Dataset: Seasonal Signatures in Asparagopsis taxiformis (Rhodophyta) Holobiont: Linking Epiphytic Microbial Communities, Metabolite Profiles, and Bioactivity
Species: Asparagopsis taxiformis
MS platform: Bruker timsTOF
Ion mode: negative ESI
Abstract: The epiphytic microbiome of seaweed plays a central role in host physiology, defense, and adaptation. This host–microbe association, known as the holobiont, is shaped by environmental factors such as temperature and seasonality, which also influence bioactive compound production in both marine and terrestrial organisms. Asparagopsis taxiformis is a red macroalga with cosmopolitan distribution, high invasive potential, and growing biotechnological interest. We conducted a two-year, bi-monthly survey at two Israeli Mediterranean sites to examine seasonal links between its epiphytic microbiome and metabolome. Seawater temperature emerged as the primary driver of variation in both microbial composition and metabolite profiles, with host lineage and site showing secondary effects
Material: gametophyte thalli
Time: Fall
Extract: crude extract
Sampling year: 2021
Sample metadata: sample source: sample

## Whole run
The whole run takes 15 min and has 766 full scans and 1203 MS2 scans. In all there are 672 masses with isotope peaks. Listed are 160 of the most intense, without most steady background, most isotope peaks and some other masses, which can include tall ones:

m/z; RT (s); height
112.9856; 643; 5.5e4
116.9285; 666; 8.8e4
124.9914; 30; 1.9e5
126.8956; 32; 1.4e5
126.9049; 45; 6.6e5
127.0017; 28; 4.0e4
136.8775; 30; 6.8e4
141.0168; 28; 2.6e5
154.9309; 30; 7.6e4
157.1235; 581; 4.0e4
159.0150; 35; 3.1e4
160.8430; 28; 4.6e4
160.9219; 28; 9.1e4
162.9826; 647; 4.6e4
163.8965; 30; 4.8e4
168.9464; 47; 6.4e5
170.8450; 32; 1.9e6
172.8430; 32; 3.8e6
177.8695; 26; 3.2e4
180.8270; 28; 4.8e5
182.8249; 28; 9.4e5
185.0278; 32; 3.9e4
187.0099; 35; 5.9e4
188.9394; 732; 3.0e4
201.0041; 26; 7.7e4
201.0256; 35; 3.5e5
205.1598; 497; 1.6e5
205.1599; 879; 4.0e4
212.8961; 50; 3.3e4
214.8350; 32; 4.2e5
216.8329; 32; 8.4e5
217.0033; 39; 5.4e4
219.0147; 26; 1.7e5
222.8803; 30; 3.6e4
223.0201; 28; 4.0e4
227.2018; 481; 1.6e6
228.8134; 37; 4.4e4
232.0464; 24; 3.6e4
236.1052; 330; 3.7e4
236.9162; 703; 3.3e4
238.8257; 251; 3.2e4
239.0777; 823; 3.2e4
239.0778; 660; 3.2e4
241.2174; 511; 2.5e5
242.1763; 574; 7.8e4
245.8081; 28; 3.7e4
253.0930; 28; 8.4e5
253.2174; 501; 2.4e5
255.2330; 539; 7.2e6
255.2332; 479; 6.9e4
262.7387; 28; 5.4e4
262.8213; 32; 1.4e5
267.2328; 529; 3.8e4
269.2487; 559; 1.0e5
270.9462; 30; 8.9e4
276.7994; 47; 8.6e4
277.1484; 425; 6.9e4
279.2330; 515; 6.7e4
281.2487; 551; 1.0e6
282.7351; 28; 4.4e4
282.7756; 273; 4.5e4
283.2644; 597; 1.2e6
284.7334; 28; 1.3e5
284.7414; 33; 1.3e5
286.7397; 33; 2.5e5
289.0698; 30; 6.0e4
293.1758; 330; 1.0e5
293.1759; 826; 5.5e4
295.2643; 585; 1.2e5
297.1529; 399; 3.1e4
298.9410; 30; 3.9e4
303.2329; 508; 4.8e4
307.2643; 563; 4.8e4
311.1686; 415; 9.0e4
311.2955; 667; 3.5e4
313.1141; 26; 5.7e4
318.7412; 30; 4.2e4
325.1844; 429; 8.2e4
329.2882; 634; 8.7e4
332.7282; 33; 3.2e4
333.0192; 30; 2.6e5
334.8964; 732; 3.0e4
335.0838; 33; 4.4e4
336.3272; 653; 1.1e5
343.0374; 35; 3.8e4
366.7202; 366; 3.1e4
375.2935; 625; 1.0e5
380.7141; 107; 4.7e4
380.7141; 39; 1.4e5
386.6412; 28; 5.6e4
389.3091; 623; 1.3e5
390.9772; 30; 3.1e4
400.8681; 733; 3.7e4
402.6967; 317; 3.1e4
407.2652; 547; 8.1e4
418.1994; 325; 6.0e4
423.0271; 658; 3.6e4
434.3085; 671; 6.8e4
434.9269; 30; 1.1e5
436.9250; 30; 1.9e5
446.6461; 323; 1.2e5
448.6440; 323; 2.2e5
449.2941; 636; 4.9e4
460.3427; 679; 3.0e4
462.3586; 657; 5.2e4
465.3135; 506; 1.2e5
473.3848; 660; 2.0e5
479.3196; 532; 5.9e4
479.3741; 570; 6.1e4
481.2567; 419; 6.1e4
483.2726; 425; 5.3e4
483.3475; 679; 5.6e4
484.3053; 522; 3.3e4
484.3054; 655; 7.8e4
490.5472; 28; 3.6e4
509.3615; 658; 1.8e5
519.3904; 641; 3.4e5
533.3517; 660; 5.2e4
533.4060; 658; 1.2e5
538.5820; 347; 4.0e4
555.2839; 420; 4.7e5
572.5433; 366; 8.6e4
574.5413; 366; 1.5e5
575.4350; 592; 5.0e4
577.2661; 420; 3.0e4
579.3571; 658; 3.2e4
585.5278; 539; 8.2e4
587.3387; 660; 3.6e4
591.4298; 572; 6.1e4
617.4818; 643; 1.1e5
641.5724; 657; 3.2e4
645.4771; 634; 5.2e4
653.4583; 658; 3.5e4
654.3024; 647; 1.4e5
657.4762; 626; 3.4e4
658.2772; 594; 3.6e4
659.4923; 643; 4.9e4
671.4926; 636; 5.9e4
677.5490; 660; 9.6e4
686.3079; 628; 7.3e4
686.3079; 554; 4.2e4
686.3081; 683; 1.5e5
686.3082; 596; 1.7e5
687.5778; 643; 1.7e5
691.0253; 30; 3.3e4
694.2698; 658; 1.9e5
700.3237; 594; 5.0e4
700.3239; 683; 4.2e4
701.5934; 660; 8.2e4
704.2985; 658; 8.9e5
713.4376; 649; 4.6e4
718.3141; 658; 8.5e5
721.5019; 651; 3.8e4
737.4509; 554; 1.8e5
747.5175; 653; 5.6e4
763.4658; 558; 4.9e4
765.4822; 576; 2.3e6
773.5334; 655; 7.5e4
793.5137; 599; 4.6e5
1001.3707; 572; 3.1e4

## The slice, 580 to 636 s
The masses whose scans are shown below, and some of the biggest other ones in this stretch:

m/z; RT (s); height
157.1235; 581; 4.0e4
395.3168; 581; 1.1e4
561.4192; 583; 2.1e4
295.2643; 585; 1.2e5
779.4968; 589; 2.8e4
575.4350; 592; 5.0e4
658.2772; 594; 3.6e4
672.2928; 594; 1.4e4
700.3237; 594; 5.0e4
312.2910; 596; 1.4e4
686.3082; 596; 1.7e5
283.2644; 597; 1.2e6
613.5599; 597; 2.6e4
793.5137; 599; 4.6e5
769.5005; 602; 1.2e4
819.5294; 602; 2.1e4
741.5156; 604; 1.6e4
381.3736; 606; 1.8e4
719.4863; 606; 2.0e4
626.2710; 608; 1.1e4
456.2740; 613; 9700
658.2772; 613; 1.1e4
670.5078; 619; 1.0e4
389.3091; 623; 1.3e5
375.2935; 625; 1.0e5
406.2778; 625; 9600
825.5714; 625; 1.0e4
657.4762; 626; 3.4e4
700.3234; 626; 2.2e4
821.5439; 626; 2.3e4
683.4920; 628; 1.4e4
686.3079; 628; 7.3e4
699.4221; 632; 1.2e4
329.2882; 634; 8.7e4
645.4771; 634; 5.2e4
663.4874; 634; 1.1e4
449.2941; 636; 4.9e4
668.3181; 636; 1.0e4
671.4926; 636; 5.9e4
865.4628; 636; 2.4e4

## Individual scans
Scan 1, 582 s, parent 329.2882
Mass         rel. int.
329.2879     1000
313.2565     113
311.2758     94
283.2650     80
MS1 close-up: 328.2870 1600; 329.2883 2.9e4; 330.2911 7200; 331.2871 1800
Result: Ion formula probably C20H41OS-. A better scan would help confirm this.

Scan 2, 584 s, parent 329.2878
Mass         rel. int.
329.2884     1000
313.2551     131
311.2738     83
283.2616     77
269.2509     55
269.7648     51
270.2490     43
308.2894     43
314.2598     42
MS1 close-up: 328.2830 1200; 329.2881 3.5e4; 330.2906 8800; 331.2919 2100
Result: Ion formula probably C20H41OS-. A better scan would help confirm this.

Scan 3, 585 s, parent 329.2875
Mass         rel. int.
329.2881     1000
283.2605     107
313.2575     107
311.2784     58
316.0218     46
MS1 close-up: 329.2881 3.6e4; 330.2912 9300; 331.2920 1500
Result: Ion formula probably C20H41OS-. A better scan would help confirm this.
Peaks:
- 329.2881: C20H41OS- (precursor)
- 313.2575: C19H37OS- (loss of CH4)
- 311.2784: C20H39S- (loss of H2O)

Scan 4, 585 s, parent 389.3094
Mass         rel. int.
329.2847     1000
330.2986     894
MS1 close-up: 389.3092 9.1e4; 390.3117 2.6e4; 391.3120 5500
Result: Ion formula probably C22H45O3S-. This ion alone may not settle the call. Some main peaks are unassigned, so the spectrum may be mixed.

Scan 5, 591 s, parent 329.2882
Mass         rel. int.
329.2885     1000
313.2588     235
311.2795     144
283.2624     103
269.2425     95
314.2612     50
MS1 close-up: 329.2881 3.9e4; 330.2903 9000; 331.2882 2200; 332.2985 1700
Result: Ion formula probably C20H41OS-. A better scan would help confirm this.

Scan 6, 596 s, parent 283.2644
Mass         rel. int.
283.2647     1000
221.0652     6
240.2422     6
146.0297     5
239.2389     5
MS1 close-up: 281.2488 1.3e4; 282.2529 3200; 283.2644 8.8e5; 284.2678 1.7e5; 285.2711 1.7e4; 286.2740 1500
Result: Likely formula C18H36O2 ([M-H]-, ion C18H35O2-).

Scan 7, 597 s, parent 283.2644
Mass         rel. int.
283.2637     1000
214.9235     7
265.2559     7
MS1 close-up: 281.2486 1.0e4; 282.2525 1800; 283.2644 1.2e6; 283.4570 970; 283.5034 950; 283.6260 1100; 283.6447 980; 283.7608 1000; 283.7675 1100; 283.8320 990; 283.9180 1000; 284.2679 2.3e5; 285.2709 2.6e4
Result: The ion is C18H35O2-. A better scan would help confirm this.

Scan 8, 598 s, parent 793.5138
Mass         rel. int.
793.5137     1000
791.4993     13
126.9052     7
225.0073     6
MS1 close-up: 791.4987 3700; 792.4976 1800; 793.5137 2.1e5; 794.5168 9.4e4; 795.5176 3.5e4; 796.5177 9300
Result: Ion formula probably C41H77O12S-. A better scan would help confirm this.

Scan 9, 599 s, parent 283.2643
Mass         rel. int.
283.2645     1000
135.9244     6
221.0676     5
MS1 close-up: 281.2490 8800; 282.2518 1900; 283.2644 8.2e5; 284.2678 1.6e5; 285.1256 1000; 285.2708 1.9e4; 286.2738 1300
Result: The ion is C18H35O2-. A better scan would help confirm this.

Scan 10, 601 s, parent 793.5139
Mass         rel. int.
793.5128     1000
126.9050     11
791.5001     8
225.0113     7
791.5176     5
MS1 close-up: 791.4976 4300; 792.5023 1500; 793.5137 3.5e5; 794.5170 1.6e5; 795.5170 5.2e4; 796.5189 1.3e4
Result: Ion formula probably C41H77O12S-. A better scan would help confirm this.

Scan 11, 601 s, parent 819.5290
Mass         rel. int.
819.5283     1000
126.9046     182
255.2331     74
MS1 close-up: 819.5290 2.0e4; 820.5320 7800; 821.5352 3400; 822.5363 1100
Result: Ion formula probably C43H79O12S-. A better scan would help confirm this.

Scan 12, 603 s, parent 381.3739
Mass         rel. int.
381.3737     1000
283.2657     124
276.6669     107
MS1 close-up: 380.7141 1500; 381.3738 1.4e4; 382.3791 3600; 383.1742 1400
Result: The ion is C25H49O2-. A better scan would help confirm this.

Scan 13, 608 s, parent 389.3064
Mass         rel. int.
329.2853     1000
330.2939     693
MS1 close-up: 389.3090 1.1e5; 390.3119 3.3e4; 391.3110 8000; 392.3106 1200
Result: The ion is C25H41O3-.
Peaks:
- 330.2939: C23H38O-•
- 329.2853: C23H37O- (loss of C2H4O2)
Possible structures for C23H38O [M+CH3COO]- (probability):
- 3-heptadec-7-enylphenol, CCCCCCCCCC=CCCCCCCc1cccc(O)c1 (0.18)
- something else (0.82)

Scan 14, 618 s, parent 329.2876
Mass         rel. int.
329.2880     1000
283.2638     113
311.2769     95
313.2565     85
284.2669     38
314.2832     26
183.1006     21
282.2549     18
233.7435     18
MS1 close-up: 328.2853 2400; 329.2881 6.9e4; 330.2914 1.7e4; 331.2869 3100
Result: Ion formula probably C20H41OS-. A better scan would help confirm this.

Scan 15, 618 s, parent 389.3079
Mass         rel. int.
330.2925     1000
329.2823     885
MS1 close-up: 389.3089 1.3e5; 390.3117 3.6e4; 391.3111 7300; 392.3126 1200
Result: Ion formula probably C25H41O3-. A better scan would help confirm this.
Peaks:
- 330.2925: C23H38O-•

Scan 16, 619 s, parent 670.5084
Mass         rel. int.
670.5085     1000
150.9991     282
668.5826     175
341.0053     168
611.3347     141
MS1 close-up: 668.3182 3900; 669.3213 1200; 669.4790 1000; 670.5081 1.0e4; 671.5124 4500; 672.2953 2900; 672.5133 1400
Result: Ion formula probably C38H72NO6S-. A better scan would help confirm this.

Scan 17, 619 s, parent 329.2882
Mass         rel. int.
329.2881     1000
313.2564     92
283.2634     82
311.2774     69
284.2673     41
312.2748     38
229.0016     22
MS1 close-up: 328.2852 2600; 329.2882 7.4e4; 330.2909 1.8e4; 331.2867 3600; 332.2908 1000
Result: Ion formula probably C20H41OS-. A better scan would help confirm this.

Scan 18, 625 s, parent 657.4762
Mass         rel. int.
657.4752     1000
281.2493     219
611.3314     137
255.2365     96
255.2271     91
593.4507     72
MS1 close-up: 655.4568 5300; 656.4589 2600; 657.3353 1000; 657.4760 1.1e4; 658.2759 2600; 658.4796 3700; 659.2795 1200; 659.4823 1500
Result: Ion formula probably C40H65O7-. A better scan would help confirm this.

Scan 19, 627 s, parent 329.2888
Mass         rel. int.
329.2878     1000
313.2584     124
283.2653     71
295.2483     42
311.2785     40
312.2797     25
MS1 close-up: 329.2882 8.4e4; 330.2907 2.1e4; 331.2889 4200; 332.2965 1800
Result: Ion formula probably C20H41OS-. A better scan would help confirm this.
Peaks:
- 329.2878: C20H41OS- (precursor)
- 313.2584: C19H37OS- (loss of CH4)
- 311.2785: C20H39S- (loss of H2O)

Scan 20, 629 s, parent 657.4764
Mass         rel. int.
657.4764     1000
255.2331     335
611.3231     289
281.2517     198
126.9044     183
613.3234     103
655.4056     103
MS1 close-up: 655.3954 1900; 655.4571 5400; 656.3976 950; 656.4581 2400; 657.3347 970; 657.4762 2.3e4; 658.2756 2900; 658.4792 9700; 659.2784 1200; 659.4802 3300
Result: Ion formula probably C40H65O7-. A better scan would help confirm this.

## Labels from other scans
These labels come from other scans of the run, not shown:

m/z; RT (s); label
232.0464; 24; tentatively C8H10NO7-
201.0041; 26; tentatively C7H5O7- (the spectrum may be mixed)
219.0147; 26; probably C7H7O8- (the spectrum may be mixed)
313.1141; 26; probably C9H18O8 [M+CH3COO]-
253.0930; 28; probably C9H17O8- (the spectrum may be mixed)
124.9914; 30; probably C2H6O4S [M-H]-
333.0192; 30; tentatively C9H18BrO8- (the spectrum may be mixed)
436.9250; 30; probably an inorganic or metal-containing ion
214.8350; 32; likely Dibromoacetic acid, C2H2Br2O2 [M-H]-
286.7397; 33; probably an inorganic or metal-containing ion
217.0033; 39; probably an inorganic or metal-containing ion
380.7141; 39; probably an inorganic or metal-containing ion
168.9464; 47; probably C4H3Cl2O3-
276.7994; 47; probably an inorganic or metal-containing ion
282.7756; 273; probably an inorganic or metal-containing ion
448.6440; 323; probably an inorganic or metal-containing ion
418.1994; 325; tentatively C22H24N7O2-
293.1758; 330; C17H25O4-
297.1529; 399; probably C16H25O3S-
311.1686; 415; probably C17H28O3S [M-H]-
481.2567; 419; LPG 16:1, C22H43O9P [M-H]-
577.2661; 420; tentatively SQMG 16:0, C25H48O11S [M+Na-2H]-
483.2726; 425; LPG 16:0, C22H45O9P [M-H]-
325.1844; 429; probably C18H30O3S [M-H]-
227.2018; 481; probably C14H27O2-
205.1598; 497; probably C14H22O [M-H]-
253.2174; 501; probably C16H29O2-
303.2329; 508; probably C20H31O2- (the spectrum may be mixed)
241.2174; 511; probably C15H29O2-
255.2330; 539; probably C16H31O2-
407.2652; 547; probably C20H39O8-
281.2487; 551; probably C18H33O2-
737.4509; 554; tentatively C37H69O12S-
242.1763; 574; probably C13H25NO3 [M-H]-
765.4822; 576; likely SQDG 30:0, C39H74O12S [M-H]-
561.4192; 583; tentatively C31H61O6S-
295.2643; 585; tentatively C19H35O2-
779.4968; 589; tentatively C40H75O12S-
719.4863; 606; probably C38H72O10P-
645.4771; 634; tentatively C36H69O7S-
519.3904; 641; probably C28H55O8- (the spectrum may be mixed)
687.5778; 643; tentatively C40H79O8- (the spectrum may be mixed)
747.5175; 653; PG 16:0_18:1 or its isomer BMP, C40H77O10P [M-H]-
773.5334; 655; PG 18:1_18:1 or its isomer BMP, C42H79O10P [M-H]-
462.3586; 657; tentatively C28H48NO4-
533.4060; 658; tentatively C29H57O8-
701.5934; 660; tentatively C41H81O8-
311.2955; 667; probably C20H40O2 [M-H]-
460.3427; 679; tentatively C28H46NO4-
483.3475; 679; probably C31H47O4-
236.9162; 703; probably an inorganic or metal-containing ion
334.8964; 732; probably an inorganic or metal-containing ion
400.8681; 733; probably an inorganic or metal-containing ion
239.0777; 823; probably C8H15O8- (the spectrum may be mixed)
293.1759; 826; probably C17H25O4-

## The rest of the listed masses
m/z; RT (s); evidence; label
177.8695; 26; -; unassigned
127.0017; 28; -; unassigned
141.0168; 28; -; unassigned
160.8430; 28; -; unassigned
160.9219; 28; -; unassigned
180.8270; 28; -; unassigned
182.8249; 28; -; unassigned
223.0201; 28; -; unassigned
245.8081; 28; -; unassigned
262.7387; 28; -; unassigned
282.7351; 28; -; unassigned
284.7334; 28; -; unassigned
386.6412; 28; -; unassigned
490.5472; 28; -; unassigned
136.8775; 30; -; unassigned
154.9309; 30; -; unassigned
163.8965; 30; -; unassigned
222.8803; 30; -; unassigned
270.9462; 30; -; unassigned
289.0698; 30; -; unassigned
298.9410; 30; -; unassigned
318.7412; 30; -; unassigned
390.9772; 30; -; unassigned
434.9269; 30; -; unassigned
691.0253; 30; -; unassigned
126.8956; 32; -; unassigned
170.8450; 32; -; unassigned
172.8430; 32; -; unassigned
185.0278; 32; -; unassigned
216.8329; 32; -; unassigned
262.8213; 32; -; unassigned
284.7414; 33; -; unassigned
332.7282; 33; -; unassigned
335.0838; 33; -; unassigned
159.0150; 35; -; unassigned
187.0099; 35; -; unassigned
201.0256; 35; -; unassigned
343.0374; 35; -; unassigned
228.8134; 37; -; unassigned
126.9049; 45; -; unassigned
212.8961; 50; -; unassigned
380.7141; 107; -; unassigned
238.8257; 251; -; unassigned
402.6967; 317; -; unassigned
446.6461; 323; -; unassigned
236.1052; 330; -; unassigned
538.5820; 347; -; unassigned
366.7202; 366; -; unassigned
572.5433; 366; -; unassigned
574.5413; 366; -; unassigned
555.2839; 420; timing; probably [M-H]- of the molecule that gives 577.2661 (tentatively SQMG 16:0)
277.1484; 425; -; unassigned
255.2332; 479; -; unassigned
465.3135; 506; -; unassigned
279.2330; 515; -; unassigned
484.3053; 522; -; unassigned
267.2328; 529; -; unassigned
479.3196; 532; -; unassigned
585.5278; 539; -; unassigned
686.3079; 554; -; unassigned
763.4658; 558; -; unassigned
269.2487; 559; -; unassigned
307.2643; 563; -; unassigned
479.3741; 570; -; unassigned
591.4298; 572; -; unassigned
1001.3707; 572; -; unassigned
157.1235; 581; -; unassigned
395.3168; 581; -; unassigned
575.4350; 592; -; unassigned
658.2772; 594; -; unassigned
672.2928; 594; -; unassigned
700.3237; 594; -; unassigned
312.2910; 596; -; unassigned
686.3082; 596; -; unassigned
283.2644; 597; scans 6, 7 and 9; probably C18H36O2 [M-H]-
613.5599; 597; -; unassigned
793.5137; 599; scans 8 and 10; tentatively C41H77O12S-
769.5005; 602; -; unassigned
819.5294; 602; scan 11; tentatively C43H79O12S-
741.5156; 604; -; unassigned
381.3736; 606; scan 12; probably C25H49O2-
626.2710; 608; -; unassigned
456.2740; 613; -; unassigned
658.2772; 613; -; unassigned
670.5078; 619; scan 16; tentatively C38H72NO6S-
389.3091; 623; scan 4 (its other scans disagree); tentatively C22H45O3S- (the spectrum may be mixed)
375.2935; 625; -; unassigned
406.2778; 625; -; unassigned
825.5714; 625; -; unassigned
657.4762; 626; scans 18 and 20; tentatively C40H65O7-
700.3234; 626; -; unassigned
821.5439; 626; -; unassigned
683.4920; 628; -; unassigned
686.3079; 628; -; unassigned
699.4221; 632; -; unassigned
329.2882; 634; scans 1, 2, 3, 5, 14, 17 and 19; tentatively C20H41OS-
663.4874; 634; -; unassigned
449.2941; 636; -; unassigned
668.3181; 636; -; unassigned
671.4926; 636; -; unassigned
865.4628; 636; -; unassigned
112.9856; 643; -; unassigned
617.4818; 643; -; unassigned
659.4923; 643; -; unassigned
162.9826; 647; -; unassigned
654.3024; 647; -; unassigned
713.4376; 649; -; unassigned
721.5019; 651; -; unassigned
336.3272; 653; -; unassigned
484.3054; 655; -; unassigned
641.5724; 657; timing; probably [M-H]- of the molecule that gives 701.5934 (tentatively C39H78O6)
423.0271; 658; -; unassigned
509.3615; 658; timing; probably [M+Cl]- of the molecule that gives 533.4060 (tentatively C27H54O6)
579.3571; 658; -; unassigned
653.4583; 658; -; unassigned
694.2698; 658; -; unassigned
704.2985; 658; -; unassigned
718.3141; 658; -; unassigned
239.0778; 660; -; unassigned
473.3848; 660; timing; probably [M-H]- of the molecule that gives 533.4060 (tentatively C27H54O6)
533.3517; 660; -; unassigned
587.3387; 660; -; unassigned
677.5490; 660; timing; probably [M+Cl]- of the molecule that gives 701.5934 (tentatively C39H78O6)
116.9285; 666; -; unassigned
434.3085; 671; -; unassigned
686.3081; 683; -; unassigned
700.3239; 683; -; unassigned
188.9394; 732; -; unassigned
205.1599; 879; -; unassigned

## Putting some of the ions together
- At 420 s, 2 masses probably come from one molecule, tentatively SQMG 16:0 (C25H48O11S): 577.2661 [M+Na-2H]- and 555.2839 [M-H]-.
- At 658 s, 3 masses probably come from one molecule, C27H54O6: 533.4060 [M+CH3COO]-, 473.3848 [M-H]- and 509.3615 [M+Cl]-.
- At 660 s, 3 masses probably come from one molecule, C39H78O6: 701.5934 [M+CH3COO]-, 641.5724 [M-H]- and 677.5490 [M+Cl]-.